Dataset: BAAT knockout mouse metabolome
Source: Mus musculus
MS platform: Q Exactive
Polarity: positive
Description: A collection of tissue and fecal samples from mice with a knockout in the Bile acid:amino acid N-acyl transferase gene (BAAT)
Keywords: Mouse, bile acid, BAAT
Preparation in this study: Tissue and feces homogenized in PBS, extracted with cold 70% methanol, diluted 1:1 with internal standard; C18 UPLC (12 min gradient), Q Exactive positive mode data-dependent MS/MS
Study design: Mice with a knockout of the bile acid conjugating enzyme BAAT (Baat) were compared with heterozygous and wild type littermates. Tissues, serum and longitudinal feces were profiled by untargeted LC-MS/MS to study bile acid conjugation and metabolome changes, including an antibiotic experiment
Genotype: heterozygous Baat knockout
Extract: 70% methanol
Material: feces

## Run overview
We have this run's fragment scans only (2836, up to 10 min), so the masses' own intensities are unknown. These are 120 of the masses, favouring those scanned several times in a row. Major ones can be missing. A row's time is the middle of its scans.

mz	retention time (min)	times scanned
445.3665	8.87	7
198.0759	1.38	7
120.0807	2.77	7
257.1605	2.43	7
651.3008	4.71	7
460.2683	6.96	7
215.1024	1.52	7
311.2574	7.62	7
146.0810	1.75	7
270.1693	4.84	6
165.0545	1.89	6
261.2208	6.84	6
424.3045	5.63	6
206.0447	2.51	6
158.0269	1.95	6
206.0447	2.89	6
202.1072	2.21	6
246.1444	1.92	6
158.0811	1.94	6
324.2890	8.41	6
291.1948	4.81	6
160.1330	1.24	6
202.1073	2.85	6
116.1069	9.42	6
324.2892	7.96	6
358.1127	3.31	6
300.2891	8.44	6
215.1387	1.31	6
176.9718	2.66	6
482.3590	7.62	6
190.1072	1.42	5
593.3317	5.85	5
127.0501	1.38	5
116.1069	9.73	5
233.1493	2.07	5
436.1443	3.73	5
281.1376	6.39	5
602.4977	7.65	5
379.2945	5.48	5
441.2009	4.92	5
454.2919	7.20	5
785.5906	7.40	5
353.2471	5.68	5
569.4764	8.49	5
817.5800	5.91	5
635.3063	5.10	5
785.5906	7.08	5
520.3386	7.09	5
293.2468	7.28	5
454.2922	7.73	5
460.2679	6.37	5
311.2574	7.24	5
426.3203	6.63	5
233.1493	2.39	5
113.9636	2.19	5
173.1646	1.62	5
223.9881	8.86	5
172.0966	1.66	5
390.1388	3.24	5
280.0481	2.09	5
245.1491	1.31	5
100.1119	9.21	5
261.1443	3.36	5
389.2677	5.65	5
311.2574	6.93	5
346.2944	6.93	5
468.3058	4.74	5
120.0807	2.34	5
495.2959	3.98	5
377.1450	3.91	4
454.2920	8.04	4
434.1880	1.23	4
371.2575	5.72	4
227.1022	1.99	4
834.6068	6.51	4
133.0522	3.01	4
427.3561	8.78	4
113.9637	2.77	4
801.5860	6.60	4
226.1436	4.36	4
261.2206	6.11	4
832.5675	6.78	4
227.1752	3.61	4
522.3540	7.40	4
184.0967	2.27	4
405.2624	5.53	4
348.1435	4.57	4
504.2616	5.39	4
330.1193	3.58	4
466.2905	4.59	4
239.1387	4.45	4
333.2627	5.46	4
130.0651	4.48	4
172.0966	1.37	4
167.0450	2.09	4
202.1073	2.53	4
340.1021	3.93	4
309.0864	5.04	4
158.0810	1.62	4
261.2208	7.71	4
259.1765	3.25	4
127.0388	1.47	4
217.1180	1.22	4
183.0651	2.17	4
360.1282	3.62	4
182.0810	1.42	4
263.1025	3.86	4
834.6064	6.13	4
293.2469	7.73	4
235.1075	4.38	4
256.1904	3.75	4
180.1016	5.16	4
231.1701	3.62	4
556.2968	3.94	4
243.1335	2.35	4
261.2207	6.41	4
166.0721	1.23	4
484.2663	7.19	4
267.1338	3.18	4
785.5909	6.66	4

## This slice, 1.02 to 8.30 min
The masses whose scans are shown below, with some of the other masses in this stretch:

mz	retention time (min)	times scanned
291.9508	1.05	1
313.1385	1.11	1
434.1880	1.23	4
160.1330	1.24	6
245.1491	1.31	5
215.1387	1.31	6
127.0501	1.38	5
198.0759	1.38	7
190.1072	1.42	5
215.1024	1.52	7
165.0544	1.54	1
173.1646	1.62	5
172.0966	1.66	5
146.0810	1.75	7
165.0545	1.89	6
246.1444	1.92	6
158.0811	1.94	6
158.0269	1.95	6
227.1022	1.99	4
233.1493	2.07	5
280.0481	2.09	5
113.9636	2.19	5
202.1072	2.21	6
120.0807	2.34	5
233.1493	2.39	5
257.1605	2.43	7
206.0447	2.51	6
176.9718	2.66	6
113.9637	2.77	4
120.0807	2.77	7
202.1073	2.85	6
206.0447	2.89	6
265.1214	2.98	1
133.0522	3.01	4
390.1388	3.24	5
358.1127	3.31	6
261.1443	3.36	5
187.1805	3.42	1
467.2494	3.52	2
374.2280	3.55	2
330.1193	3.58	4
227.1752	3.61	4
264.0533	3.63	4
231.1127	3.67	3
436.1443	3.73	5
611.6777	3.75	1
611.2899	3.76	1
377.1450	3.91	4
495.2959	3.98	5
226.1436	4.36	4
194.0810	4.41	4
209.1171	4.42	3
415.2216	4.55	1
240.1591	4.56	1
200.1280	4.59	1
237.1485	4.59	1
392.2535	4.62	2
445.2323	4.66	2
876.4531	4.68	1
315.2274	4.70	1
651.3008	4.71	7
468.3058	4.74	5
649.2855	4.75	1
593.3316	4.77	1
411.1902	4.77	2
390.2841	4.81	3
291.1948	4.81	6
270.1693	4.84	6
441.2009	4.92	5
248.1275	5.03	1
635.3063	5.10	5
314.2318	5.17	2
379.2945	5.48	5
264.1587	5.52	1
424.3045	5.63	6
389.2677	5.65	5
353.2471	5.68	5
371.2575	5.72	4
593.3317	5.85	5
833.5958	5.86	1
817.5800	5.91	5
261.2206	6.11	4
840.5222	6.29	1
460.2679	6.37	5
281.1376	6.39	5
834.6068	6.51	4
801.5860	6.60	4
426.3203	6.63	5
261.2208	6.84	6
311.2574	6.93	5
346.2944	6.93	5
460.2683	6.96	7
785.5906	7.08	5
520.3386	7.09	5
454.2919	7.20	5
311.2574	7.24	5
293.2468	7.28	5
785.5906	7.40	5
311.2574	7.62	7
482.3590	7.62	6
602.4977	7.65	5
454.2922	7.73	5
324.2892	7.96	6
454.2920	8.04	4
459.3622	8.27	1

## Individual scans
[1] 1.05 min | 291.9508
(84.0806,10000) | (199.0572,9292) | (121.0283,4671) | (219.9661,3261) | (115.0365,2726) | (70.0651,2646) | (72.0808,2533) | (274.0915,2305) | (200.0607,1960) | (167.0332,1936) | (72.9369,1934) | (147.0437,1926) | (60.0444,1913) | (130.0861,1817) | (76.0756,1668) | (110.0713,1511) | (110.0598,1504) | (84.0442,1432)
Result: Fragments with one fitting formula: 84.0806 C5H10N+, 84.0442 C4H6NO+, 76.0756 C3H10NO+, 72.0808 C4H10N+, 70.0651 C4H8N+, 60.0444 C2H6NO+.

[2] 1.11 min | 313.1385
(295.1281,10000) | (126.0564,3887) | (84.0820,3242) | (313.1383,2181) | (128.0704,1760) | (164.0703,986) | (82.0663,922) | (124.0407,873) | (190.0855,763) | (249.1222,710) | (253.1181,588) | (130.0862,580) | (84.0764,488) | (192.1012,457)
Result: Ion C14H21N2O6+, likely [M+H]+ of C14H20N2O6; structure open. Class: Carboxylic acids and derivatives.
Assigned peaks:
313.1383 = precursor
295.1281 = C14H19N2O5+ (H2O lost)
253.1181 = C12H17N2O4+ (C2H4O2 lost)
249.1222 = C13H17N2O3+ (CH2O2 + H2O lost)
192.1012 = C11H14NO2+
190.0855 = C11H12NO2+
164.0703 = C9H10NO2+
130.0862 = C6H12NO2+
128.0704 = C6H10NO2+

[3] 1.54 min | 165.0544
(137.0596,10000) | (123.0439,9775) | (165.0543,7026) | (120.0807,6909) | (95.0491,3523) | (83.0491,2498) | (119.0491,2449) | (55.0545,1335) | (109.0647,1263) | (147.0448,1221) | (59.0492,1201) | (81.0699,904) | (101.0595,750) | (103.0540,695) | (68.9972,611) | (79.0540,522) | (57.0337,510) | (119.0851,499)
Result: Losses from the precursor: H2O to 147.0448, CO to 137.0596, C2H2O to 123.0439, CH2O2 to 119.0491. Fragments with one fitting formula: 137.0596 C8H9O2+, 123.0439 C7H7O2+, 109.0647 C7H9O+, 103.0540 C8H7+, 101.0595 C5H9O2+, 95.0491 C6H7O+, 83.0491 C5H7O+, 79.0540 C6H7+, 59.0492 C3H7O+, 57.0337 C3H5O+, 55.0545 C4H7+.

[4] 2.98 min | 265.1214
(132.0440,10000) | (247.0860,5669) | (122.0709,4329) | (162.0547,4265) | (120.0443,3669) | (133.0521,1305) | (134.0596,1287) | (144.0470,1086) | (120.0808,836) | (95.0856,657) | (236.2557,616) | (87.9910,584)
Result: Best ion formula, uncertain: C10H21N2O4S+. This ion alone may not settle the call.
Assigned peaks:
144.0470 = C6H10NOS+
134.0596 = C8H8NO+
133.0521 = C8H7NO+•
132.0440 = C8H6NO+
120.0808 = C8H10N+
120.0443 = C7H6NO+
95.0856 = C7H11+

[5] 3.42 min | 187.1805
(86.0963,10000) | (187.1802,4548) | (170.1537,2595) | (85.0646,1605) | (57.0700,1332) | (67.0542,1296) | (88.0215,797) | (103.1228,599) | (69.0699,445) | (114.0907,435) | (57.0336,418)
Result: Ion C10H23N2O+, likely [M+H]+ of C10H22N2O; structure open.
Assigned peaks:
187.1802 = precursor
170.1537 = C10H20NO+ (NH3 lost)
114.0907 = C6H12NO+ (C4H11N lost)
103.1228 = C5H15N2+ (C5H8O lost)
86.0963 = C5H12N+
85.0646 = C5H9O+
69.0699 = C5H9+
67.0542 = C5H7+
57.0700 = C4H9+
57.0336 = C3H5O+
Possible structures for C10H22N2O [M+H]+ (probability):
C5:0 Cadaverine, CCCCC(=O)NCCCCCN (in silico) 0.06
N-(5-aminopentyl)-3-methylbutanamide, CC(C)CC(=O)NCCCCCN (in silico) 0.05
not listed 0.89

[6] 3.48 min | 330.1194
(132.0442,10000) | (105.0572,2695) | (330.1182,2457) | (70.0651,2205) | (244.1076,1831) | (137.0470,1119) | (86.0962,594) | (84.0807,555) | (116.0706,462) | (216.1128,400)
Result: Ion C15H16N5O4+, likely [M+H]+ of C15H15N5O4; structure open.
Assigned peaks:
330.1182 = precursor
244.1076 = C13H14N3O2+ (C2H2N2O2 lost)
216.1128 = C12H14N3O+
137.0470 = C7H7NO2+•
132.0442 = C8H6NO+
116.0706 = C5H10NO2+
105.0572 = C7H7N+•
84.0807 = C5H10N+
70.0651 = C4H8N+

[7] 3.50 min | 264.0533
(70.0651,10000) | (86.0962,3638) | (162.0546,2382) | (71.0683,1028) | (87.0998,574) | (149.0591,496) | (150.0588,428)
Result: Ranked ion formulas (unconfirmed): C9H14NO6S+, score 0.37. Fragments with one fitting formula: 86.0962 C5H12N+, 70.0651 C4H8N+.

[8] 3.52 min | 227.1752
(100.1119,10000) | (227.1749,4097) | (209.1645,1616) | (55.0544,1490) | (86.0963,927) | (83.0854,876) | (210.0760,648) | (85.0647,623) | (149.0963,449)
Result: Best ion formula, uncertain: C12H23N2O2+.
Assigned peaks:
227.1749 = precursor
209.1645 = C12H21N2O+ (H2O lost)
149.0963 = C10H13O+
100.1119 = C6H14N+
86.0963 = C5H12N+
85.0647 = C5H9O+
83.0854 = C6H11+
55.0544 = C4H7+

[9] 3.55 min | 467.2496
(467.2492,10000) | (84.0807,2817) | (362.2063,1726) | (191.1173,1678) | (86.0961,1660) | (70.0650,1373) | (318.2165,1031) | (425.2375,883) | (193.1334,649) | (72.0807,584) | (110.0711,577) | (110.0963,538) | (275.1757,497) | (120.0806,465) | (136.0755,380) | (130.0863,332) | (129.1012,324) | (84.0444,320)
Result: Best ion formula, uncertain: C22H35N4O7+.
Assigned peaks:
467.2492 = precursor
425.2375 = C20H33N4O6+ (C2H2O lost)
362.2063 = C19H28N3O4+
318.2165 = C18H28N3O2+
275.1757 = C16H23N2O2+
193.1334 = C11H17N2O+
191.1173 = C11H15N2O+
136.0755 = C8H10NO+
130.0863 = C6H12NO2+
129.1012 = C6H13N2O+
120.0806 = C8H10N+
110.0963 = C7H12N+
110.0711 = C5H8N3+
86.0961 = C5H12N+
84.0807 = C5H10N+
84.0444 = C4H6NO+
72.0807 = C4H10N+
70.0650 = C4H8N+
Possible structures for C22H34N4O7 [M+H]+ (probability):
CC(=O)NC(CCCCN=c1ccn(CCCCC(NC(C)=O)C(=O)O)c(C)c1O)C(=O)O 0.11
not listed 0.89

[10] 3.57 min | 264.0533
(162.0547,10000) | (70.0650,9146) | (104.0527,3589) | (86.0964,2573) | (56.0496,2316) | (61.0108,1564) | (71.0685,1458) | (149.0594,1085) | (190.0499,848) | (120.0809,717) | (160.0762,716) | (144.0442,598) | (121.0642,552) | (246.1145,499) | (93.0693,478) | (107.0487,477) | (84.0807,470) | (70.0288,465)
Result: Ranked ion formulas (unconfirmed): C9H14NO6S+, score 0.69. Top candidate: [M+H]+ of C9H13NO6S. Under C9H14NO6S+: fragment formulas: 162.0547 C9H8NO2+, 144.0442 C9H6NO+, 121.0642 C8H9O+, 120.0809 C8H10N+, 107.0487 C7H7O+, 104.0527 C4H10NS+, 93.0693 C7H9+, 86.0964 C5H12N+, 84.0807 C5H10N+, 70.0650 C4H8N+, 70.0288 C3H4NO+, 61.0108 C2H5S+, 56.0496 C3H6N+.

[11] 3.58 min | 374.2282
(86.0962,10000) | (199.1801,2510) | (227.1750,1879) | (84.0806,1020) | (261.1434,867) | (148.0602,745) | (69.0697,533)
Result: [M+H]+ of C17H31N3O6; a weak lead is Ile-Ile-Glu, CCC(C)C(N)C(=O)NC(C(=O)NC(CCC(=O)O)C(=O)O)C(C)CC or something close to it.
Assigned peaks:
261.1434 = C11H21N2O5+
227.1750 = C12H23N2O2+
199.1801 = C11H23N2O+
148.0602 = C5H10NO4+
86.0962 = C5H12N+
84.0806 = C5H10N+
69.0697 = C5H9+
Possible structures for C17H31N3O6 [M+H]+ (probability):
Ile-Ile-Glu, CCC(C)C(N)C(=O)NC(C(=O)NC(CCC(=O)O)C(=O)O)C(C)CC 0.17
Leu-Leu-Glu, CC(C)CC(N)C(=O)NC(CC(C)C)C(=O)NC(CCC(=O)O)C(=O)O 0.10
Ile-Leu-Glu, CCC(C)C(N)C(=O)NC(CC(C)C)C(=O)NC(CCC(=O)O)C(=O)O 0.07
Leu-Ile-Glu, CCC(C)C(NC(=O)C(N)CC(C)C)C(=O)NC(CCC(=O)O)C(=O)O 0.05
not listed 0.61

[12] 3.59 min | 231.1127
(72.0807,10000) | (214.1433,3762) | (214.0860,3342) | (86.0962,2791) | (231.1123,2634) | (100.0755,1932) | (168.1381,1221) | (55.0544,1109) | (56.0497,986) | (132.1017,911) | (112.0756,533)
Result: Likely Tetrahydroharman-3-carboxylic acid, CC1NC(C(=O)O)Cc2c1[nH]c1ccccc21 (C13H14N2O2, [M+H]+).
Assigned peaks:
231.1123 = precursor
214.0860 = C13H12NO2+ (NH3 lost)
112.0756 = C6H10NO+
100.0755 = C5H10NO+
72.0807 = C4H10N+
56.0497 = C3H6N+
55.0544 = C4H7+
Possible structures for C13H14N2O2 [M+H]+ (probability):
Tetrahydroharman-3-carboxylic acid, CC1NC(C(=O)O)Cc2c1[nH]c1ccccc21 0.73
CC1c2c([nH]c3ccccc23)CNC1C(=O)O 0.04
not listed 0.23

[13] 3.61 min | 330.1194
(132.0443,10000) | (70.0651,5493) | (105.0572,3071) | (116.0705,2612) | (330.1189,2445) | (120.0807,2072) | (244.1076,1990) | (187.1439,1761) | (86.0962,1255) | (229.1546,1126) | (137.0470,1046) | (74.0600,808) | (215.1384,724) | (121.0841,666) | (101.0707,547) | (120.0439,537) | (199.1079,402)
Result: Ion C15H16N5O4+, likely [M+H]+ of C15H15N5O4; structure open.
Assigned peaks:
330.1189 = precursor
244.1076 = C13H14N3O2+ (C2H2N2O2 lost)
137.0470 = C7H7NO2+•
132.0443 = C8H6NO+
120.0807 = C8H10N+
120.0439 = C7H6NO+
116.0705 = C5H10NO2+
105.0572 = C7H7N+•
101.0707 = C4H9N2O+
74.0600 = C3H8NO+
70.0651 = C4H8N+

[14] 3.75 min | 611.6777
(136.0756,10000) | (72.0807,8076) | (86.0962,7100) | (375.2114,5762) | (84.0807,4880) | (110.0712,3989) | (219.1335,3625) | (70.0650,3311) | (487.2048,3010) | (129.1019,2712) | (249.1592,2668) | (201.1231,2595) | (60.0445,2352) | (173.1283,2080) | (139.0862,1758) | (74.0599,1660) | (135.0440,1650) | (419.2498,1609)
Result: Fragments with one fitting formula: 173.1283 C8H17N2O2+, 139.0862 C7H11N2O+, 136.0756 C8H10NO+, 129.1019 C6H13N2O+, 110.0712 C5H8N3+, 86.0962 C5H12N+, 84.0807 C5H10N+, 74.0599 C3H8NO+, 72.0807 C4H10N+, 70.0650 C4H8N+, 60.0445 C2H6NO+.

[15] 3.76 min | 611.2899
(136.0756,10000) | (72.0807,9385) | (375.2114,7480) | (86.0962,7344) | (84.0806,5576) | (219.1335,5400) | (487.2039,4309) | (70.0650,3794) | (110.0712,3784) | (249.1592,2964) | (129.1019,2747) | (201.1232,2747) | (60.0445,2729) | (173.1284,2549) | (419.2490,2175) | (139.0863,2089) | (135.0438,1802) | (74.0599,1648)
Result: Ranked ion formulas (unconfirmed): C40H39N2O4+, score 0.19. Fragments with one fitting formula: 173.1284 C8H17N2O2+, 139.0863 C7H11N2O+, 136.0756 C8H10NO+, 129.1019 C6H13N2O+, 110.0712 C5H8N3+, 86.0962 C5H12N+, 84.0806 C5H10N+, 74.0599 C3H8NO+, 72.0807 C4H10N+, 70.0650 C4H8N+, 60.0445 C2H6NO+.

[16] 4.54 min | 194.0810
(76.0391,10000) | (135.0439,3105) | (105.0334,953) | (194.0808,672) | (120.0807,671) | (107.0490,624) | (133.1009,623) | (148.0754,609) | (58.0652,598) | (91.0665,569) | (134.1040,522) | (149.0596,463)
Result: Likely Phenylacetylglycine, O=C(O)CNC(=O)Cc1ccccc1 (C10H11NO3, [M+H]+).
Assigned peaks:
194.0808 = precursor
149.0596 = C9H9O2+ (CH3NO lost)
148.0754 = C9H10NO+ (CH2O2 lost)
135.0439 = C8H7O2+ (C2H5NO lost)
120.0807 = C8H10N+ (C2H2O3 lost)
107.0490 = C7H7O+ (C3H5NO2 lost)
105.0334 = C7H5O+ (C3H7NO2 lost)
76.0391 = C2H6NO2+
58.0652 = C3H8N+
Possible structures for C10H11NO3 [M+H]+ (probability):
Phenylacetylglycine, O=C(O)CNC(=O)Cc1ccccc1 0.82
not listed 0.18

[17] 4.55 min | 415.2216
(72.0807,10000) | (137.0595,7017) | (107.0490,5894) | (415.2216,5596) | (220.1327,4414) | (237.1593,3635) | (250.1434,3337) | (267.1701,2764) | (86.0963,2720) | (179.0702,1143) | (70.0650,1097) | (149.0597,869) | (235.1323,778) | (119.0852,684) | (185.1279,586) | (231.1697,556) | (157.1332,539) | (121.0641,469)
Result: Ion C23H31N2O5+, likely [M+H]+ of C23H30N2O5; structure open.
Assigned peaks:
415.2216 = precursor
267.1701 = C14H23N2O3+
250.1434 = C14H20NO3+
237.1593 = C13H21N2O2+
235.1323 = C14H19O3+
231.1697 = C11H23N2O3+
220.1327 = C13H18NO2+
185.1279 = C9H17N2O2+
179.0702 = C10H11O3+
157.1332 = C8H17N2O+
149.0597 = C9H9O2+
137.0595 = C8H9O2+
121.0641 = C8H9O+
119.0852 = C9H11+
107.0490 = C7H7O+
86.0963 = C5H12N+
72.0807 = C4H10N+
70.0650 = C4H8N+
Possible structures for C23H30N2O5 [M+H]+ (probability):
COc1cc(CCC(=O)NCCCCNC(=O)CCc2ccc(O)cc2)ccc1O (in silico) 0.21
not listed 0.79

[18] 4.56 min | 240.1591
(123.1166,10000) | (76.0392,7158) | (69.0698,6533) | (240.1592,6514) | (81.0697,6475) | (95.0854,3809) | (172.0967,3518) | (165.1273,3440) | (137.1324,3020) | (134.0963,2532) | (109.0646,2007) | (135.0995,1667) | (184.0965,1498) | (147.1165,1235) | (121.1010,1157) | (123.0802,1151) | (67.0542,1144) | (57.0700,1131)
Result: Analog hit: 3-hydroxynonanoyl glycine | CCCCCCC(O)CC(=O)NCC(=O)O | [M+H-H2O]+ | delta +26.0157 | +C2H2. That gives C13H22NO3+. Treat the relationship as a lead only.
Assigned peaks:
240.1592 = precursor
165.1273 = C11H17O+ (C2H5NO2 lost)
147.1165 = C11H15+ (C2H7NO3 lost)
137.1324 = C10H17+
123.1166 = C9H15+
123.0802 = C8H11O+
121.1010 = C9H13+
109.0646 = C7H9O+
95.0854 = C7H11+
81.0697 = C6H9+
76.0392 = C2H6NO2+
69.0698 = C5H9+
67.0542 = C5H7+
57.0700 = C4H9+

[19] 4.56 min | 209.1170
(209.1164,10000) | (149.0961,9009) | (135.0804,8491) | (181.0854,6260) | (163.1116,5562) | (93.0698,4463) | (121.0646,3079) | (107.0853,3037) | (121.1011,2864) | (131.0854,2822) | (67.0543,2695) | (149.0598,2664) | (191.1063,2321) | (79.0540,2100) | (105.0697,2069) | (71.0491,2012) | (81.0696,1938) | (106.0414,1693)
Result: Ion formula C12H17O3+; adduct and structure open.
Assigned peaks:
209.1164 = precursor
191.1063 = C12H15O2+ (H2O lost)
181.0854 = C10H13O3+ (C2H4 lost)
163.1116 = C11H15O+ (CH2O2 lost)
149.0961 = C10H13O+ (C2H4O2 lost)
149.0598 = C9H9O2+ (C3H8O lost)
135.0804 = C9H11O+ (C3H6O2 lost)
131.0854 = C10H11+ (C2H6O3 lost)
121.1011 = C9H13+ (C3H4O3 lost)
121.0646 = C8H9O+ (C4H8O2 lost)
107.0853 = C8H11+
106.0414 = C7H6O+•
105.0697 = C8H9+
93.0698 = C7H9+
81.0696 = C6H9+
79.0540 = C6H7+
71.0491 = C4H7O+
67.0543 = C5H7+

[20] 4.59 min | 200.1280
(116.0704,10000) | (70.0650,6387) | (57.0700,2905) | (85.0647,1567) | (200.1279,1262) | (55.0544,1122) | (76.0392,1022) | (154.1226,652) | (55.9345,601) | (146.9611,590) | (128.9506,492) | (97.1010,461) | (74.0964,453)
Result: Ion C10H18NO3+, likely [M+H]+ of C10H17NO3; structure open.
Assigned peaks:
200.1279 = precursor
154.1226 = C9H16NO+ (CH2O2 lost)
116.0704 = C5H10NO2+ (C5H8O lost)
97.1010 = C7H13+
85.0647 = C5H9O+
76.0392 = C2H6NO2+
74.0964 = C4H12N+
70.0650 = C4H8N+
57.0700 = C4H9+
55.0544 = C4H7+
Possible structures for C10H17NO3 [M+H]+ (probability):
1-(3-methylbutanoyl)pyrrolidine-2-carboxylic acid, CC(C)CC(=O)N1CCCC1C(=O)O 0.23
1-(2-methylbutanoyl)pyrrolidine-2-carboxylic acid, CCC(C)C(=O)N1CCCC1C(=O)O 0.05
1-pentanoylpyrrolidine-2-carboxylic acid, CCCCC(=O)N1CCCC1C(=O)O (in silico) 0.03
not listed 0.69

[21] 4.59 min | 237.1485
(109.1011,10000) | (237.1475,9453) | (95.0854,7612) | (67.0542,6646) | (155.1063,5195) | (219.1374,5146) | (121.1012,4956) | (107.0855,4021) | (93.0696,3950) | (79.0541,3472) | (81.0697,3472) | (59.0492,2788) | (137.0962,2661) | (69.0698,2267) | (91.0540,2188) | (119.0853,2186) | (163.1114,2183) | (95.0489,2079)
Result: Ion formula C14H21O3+; adduct and structure open.
Assigned peaks:
237.1475 = precursor
219.1374 = C14H19O2+ (H2O lost)
163.1114 = C11H15O+ (C3H6O2 lost)
155.1063 = C9H15O2+ (C5H6O lost)
137.0962 = C9H13O+
121.1012 = C9H13+
119.0853 = C9H11+
109.1011 = C8H13+
107.0855 = C8H11+
95.0854 = C7H11+
95.0489 = C6H7O+
93.0696 = C7H9+
91.0540 = C7H7+
81.0697 = C6H9+
79.0541 = C6H7+
69.0698 = C5H9+
67.0542 = C5H7+
59.0492 = C3H7O+

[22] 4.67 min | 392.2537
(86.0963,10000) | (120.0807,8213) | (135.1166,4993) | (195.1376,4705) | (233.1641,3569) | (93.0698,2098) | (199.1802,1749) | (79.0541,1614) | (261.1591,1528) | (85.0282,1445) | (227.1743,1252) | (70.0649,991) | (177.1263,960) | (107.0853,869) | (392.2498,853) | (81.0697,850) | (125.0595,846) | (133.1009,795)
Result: Ion C21H34N3O4+, likely [M+H]+ of C21H33N3O4; structure open. A better scan would help confirm this.
Assigned peaks:
392.2498 = precursor
261.1591 = C15H21N2O2+
233.1641 = C14H21N2O+
227.1743 = C12H23N2O2+
199.1802 = C11H23N2O+
195.1376 = C12H19O2+
177.1263 = C12H17O+
135.1166 = C10H15+
133.1009 = C10H13+
125.0595 = C7H9O2+
120.0807 = C8H10N+
107.0853 = C8H11+
93.0698 = C7H9+
86.0963 = C5H12N+
85.0282 = C4H5O2+
81.0697 = C6H9+
79.0541 = C6H7+
70.0649 = C4H8N+
Possible structures for C21H33N3O4 [M+H]+ (probability):
Ile-Phe-Ile, CCC(C)C(N)C(=O)NC(Cc1ccccc1)C(=O)NC(C(=O)O)C(C)CC 0.08
Leu-Phe-Ile, CCC(C)C(NC(=O)C(Cc1ccccc1)NC(=O)C(N)CC(C)C)C(=O)O 0.06
Leu-Phe-Leu, CC(C)CC(N)C(=O)NC(Cc1ccccc1)C(=O)NC(CC(C)C)C(=O)O 0.04
not listed 0.82

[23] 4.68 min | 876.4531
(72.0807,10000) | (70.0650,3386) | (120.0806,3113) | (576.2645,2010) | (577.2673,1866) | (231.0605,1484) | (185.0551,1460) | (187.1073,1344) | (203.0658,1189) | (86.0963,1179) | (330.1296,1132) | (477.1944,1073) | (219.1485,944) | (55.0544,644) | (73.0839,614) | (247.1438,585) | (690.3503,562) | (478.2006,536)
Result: Ion C41H63N8O13+, likely [M+H]+ of C41H62N8O13; structure open. The selected precursor is its M+1 isotope peak.

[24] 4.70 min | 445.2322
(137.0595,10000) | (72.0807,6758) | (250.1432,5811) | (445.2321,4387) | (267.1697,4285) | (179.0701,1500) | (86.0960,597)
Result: Tentatively JBIR-94, COc1cc(CCC(=O)NCCCCNC(=O)CCc2ccc(O)c(OC)c2)ccc1O (C24H32N2O6, [M+H]+). Class: Phenols.
Assigned peaks:
445.2321 = precursor
267.1697 = C14H23N2O3+
250.1432 = C14H20NO3+
179.0701 = C10H11O3+
137.0595 = C8H9O2+
86.0960 = C5H12N+
72.0807 = C4H10N+
Possible structures for C24H32N2O6 [M+H]+ (probability):
JBIR-94, COc1cc(CCC(=O)NCCCCNC(=O)CCc2ccc(O)c(OC)c2)ccc1O 0.68
not listed 0.32

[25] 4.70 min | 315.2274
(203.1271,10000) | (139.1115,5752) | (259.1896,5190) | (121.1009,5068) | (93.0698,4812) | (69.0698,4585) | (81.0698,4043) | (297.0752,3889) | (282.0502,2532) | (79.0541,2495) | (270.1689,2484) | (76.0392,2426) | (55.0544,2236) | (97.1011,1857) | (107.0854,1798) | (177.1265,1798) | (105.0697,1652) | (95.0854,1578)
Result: Best ion formula, uncertain: C16H31N2O4+. The call may need more than this one scan.
Assigned peaks:
270.1689 = C14H24NO4+ (C2H7N lost)
259.1896 = C14H27O4+ (C2H4N2 lost)
203.1271 = C10H19O4+
139.1115 = C9H15O+
121.1009 = C9H13+
107.0854 = C8H11+
105.0697 = C8H9+
97.1011 = C7H13+
95.0854 = C7H11+
93.0698 = C7H9+
81.0698 = C6H9+
79.0541 = C6H7+
76.0392 = C2H6NO2+
69.0698 = C5H9+
55.0544 = C4H7+

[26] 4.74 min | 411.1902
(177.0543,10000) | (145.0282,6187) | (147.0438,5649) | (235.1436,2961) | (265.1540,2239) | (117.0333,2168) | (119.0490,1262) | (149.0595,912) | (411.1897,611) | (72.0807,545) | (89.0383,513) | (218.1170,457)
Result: Likely COc1cc(C=CC(=O)NCCCCNC(=O)C=Cc2ccc(O)cc2)ccc1O (C23H26N2O5, [M+H]+). Class: Cinnamic acids and derivatives.
Assigned peaks:
411.1897 = precursor
265.1540 = C14H21N2O3+
235.1436 = C13H19N2O2+
218.1170 = C13H16NO2+
177.0543 = C10H9O3+ feruloyl acylium
149.0595 = C9H9O2+
147.0438 = C9H7O2+ coumaroyl acylium
145.0282 = C9H5O2+
119.0490 = C8H7O+
117.0333 = C8H5O+
89.0383 = C7H5+
72.0807 = C4H10N+
Possible structures for C23H26N2O5 [M+H]+ (probability):
COc1cc(C=CC(=O)NCCCCNC(=O)C=Cc2ccc(O)cc2)ccc1O 0.73
Coumaroyl feruloylputrescine, COc1cc(C=CC(=O)N(CCCCN)C(=O)C=Cc2ccc(O)cc2)ccc1O 0.04
not listed 0.23

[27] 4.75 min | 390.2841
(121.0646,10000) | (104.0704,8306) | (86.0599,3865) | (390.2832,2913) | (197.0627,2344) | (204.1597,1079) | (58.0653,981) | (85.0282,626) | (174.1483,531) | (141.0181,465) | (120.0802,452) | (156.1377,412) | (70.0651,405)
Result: Best ion formula, uncertain: C20H40NO6+. A better scan would help confirm this.
Assigned peaks:
390.2832 = precursor
204.1597 = C10H22NO3+
174.1483 = C9H20NO2+
156.1377 = C9H18NO+
141.0181 = C6H5O4+
121.0646 = C8H9O+
120.0802 = C8H10N+
104.0704 = C4H10NO2+
86.0599 = C4H8NO+
85.0282 = C4H5O2+
70.0651 = C4H8N+
58.0653 = C3H8N+

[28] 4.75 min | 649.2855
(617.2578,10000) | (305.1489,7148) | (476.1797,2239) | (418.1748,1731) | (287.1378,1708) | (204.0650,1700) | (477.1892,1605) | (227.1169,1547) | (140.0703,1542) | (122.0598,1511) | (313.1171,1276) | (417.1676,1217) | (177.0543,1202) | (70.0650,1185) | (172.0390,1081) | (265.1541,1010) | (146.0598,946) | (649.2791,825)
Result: Ion C34H41N4O9+, likely [M+H]+ of C34H40N4O9; structure open.
Assigned peaks:
649.2791 = precursor
617.2578 = C33H37N4O8+ (CH4O lost)
477.1892 = C28H29O7+
476.1797 = C26H26N3O6+
418.1748 = C24H24N3O4+
313.1171 = C17H17N2O4+
305.1489 = C16H21N2O4+
287.1378 = C16H19N2O3+
265.1541 = C14H21N2O3+
227.1169 = C14H15N2O+
204.0650 = C11H10NO3+
177.0543 = C10H9O3+
172.0390 = C10H6NO2+
146.0598 = C9H8NO+
140.0703 = C7H10NO2+
122.0598 = C7H8NO+
70.0650 = C4H8N+

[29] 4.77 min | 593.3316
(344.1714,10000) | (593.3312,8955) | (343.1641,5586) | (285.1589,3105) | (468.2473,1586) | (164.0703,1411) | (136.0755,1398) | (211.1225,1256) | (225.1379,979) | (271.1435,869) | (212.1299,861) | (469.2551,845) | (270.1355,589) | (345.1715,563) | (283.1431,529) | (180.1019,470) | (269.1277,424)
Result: Ion C33H45N4O6+, likely [M+H]+ of C33H44N4O6; structure open.
Assigned peaks:
593.3312 = precursor
468.2473 = C26H34N3O5+
344.1714 = C19H24N2O4+•
343.1641 = C19H23N2O4+
285.1589 = C17H21N2O2+
283.1431 = C17H19N2O2+
271.1435 = C16H19N2O2+
269.1277 = C16H17N2O2+
225.1379 = C15H17N2+
211.1225 = C14H15N2+
180.1019 = C10H14NO2+
164.0703 = C9H10NO2+
136.0755 = C8H10NO+
Possible structures for C33H44N4O6 [M+H]+ (probability):
CCC1=C(C)C(CC2=NC(=Cc3[nH]c(CC4NC(=O)C(C)C4CC)c(C)c3CCC(=O)O)C(CCC(=O)O)=C2C)NC1=O (in silico) 0.17
not listed 0.83

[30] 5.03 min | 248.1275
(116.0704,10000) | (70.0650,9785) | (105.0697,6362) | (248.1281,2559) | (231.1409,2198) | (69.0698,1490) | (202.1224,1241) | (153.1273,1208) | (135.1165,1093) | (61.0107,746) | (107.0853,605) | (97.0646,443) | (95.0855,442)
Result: Level 3: C14H17NO3 | [M+H]+ | O=C(O)C1CCCN1C(=O)CCc1ccccc1 or isomer.
Assigned peaks:
248.1281 = precursor
202.1224 = C13H16NO+ (CH2O2 lost)
116.0704 = C5H10NO2+
105.0697 = C8H9+
70.0650 = C4H8N+

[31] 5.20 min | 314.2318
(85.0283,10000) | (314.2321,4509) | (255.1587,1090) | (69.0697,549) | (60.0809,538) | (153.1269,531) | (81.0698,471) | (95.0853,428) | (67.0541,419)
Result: [M+H]+ of CAR 10:1, C17H31NO4 (rule-based lipid annotation). The chain is known only by its carbons and double bonds.
Assigned peaks:
314.2321 = precursor
255.1587 = C14H23O4+ (C3H9N lost)
153.1269 = C10H17O+
95.0853 = C7H11+
85.0283 = C4H5O2+
81.0698 = C6H9+
69.0697 = C5H9+
67.0541 = C5H7+
60.0809 = C3H10N+

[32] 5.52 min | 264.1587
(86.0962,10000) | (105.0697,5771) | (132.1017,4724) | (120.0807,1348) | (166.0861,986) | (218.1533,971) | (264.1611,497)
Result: Level 3: related to the [M+H]+ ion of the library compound, CC(C)C(NC(=O)CCc1ccccc1)C(=O)O, with +CH2 (+14.0157 Da). Ion C15H22NO3+, neutral C15H21NO3. Probably one more CH2 (methylated form or homolog); the site is not known.
Assigned peaks:
264.1611 = precursor
218.1533 = C14H20NO+ (CH2O2 lost)
132.1017 = C6H14NO2+
105.0697 = C8H9+
86.0962 = C5H12N+

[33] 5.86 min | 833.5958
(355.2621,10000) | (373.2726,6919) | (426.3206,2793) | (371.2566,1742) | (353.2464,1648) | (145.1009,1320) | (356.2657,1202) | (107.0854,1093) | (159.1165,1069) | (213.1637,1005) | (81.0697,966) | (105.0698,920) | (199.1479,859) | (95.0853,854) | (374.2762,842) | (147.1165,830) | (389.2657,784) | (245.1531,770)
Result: Best ion formula, uncertain: C48H82NO10+. The selected precursor is its M+1 isotope peak.

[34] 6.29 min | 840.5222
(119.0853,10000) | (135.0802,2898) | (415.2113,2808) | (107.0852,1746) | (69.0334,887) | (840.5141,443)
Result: Fragments with one fitting formula: 135.0802 C9H11O+, 119.0853 C9H11+, 107.0852 C8H11+, 69.0334 C4H5O+.

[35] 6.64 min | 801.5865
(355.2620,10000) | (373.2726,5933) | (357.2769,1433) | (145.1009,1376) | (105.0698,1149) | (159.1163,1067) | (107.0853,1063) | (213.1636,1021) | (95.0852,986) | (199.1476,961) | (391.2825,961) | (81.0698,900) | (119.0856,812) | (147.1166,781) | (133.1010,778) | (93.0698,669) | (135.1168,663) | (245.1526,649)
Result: Fragments with one fitting formula: 159.1163 C12H15+, 147.1166 C11H15+, 145.1009 C11H13+, 135.1168 C10H15+, 133.1010 C10H13+, 119.0856 C9H11+, 107.0853 C8H11+, 105.0698 C8H9+, 95.0852 C7H11+, 93.0698 C7H9+, 81.0698 C6H9+.

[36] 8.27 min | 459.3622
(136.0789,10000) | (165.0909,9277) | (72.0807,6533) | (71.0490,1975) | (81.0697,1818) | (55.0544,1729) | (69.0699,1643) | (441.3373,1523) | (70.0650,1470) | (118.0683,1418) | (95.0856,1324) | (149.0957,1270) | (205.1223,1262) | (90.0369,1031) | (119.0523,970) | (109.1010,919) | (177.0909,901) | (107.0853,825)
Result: Fragments with one fitting formula: 165.0909 C10H13O2+, 149.0957 C10H13O+, 109.1010 C8H13+, 107.0853 C8H11+, 95.0856 C7H11+, 81.0697 C6H9+, 72.0807 C4H10N+, 71.0490 C4H7O+, 70.0650 C4H8N+, 69.0699 C5H9+, 55.0544 C4H7+.

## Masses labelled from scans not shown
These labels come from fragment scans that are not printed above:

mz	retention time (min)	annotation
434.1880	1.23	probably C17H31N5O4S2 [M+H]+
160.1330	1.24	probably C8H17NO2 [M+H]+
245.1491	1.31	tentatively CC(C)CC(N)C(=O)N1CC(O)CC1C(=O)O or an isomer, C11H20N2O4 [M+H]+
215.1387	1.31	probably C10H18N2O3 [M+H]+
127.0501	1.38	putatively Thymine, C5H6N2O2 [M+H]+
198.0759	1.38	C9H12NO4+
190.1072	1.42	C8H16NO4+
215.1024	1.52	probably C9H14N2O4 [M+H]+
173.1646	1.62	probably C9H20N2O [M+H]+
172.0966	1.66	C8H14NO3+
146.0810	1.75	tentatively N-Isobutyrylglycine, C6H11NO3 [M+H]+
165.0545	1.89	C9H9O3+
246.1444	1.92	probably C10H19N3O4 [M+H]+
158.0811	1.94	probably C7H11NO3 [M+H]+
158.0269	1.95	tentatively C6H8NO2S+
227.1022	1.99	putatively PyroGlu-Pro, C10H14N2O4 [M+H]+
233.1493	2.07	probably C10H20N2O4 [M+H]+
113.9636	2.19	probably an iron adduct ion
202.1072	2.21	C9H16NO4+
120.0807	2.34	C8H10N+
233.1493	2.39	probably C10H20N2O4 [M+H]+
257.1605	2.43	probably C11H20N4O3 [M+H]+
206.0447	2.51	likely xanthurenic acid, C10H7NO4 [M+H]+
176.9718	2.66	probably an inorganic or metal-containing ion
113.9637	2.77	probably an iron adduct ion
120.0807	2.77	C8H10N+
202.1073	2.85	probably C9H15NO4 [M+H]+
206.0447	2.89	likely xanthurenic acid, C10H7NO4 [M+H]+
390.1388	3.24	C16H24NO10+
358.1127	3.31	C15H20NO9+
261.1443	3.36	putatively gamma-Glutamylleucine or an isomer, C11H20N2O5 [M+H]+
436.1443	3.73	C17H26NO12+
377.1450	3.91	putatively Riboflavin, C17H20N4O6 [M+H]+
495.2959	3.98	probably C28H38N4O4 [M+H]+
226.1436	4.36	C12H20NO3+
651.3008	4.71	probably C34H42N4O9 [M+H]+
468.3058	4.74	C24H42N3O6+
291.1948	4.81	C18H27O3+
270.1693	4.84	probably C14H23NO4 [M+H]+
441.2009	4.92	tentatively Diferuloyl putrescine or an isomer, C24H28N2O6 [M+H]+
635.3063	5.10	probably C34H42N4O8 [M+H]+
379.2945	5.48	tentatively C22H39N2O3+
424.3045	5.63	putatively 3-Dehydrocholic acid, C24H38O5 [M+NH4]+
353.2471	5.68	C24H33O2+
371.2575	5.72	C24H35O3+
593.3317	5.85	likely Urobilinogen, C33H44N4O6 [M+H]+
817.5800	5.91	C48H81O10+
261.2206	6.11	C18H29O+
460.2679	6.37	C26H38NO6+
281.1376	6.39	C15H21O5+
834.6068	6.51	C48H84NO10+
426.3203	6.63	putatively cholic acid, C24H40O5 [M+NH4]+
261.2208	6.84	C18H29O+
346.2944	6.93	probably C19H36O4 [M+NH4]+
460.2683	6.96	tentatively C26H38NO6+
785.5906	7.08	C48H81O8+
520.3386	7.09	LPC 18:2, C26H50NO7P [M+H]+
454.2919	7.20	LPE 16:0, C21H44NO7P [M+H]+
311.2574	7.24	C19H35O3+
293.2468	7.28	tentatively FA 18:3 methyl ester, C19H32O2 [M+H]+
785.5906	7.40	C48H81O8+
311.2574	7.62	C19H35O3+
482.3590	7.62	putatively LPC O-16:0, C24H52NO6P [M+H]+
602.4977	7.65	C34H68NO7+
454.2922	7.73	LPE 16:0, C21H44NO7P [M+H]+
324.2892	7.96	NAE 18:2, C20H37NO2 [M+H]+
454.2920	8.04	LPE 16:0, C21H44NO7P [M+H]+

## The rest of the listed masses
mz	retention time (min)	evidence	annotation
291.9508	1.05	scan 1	not assigned
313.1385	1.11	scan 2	probably C14H20N2O6 [M+H]+
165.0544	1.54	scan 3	not assigned
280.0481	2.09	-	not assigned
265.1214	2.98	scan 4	tentatively C10H21N2O4S+
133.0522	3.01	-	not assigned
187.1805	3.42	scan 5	probably C10H22N2O [M+H]+
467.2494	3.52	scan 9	tentatively C22H35N4O7+
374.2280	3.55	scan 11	tentatively Ile-Ile-Glu or an isomer, C17H31N3O6 [M+H]+
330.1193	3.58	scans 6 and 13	probably C15H15N5O4 [M+H]+
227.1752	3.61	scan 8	tentatively C12H23N2O2+
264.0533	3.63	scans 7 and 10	not assigned
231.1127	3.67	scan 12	likely Tetrahydroharman-3-carboxylic acid, C13H14N2O2 [M+H]+
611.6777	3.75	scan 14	not assigned
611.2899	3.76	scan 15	not assigned
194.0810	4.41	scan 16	likely Phenylacetylglycine, C10H11NO3 [M+H]+
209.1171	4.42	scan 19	C12H17O3+
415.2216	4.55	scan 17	probably C23H30N2O5 [M+H]+
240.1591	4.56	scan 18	C13H22NO3+
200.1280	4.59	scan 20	probably C10H17NO3 [M+H]+
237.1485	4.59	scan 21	C14H21O3+
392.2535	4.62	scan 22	probably C21H33N3O4 [M+H]+
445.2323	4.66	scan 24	tentatively JBIR-94, C24H32N2O6 [M+H]+
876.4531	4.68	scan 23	perhaps an isotope peak of C41H63N8O13+
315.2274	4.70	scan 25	tentatively C16H31N2O4+
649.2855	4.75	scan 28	probably C34H40N4O9 [M+H]+
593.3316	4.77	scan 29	probably C33H44N4O6 [M+H]+
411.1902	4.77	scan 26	likely COc1cc(C=CC(=O)NCCCCNC(=O)C=Cc2ccc(O)cc2)ccc1O, C23H26N2O5 [M+H]+
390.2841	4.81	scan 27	tentatively C20H40NO6+
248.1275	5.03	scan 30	tentatively O=C(O)C1CCCN1C(=O)CCc1ccccc1 or an isomer, C14H17NO3 [M+H]+
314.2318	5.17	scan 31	CAR 10:1, C17H31NO4 [M+H]+
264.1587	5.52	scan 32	probably C15H21NO3 [M+H]+
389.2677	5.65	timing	probably [M+H-H2O]+ of the molecule that gives 424.3045 (putatively 3-Dehydrocholic acid)
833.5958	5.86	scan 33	perhaps an isotope peak of C48H82NO10+
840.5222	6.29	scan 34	not assigned
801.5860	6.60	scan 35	not assigned
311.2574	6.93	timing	probably [M+H-H2O]+ of the molecule that gives 346.2944 (C19H36O4)
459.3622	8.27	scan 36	not assigned

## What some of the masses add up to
- At 5.63 min, 2 masses probably come from one molecule, putatively 3-Dehydrocholic acid (C24H38O5): 424.3045 [M+NH4]+ and 389.2677 [M+H-H2O]+.
- At 6.93 min, 2 masses probably come from one molecule, C19H36O4: 346.2944 [M+NH4]+ and 311.2574 [M+H-H2O]+.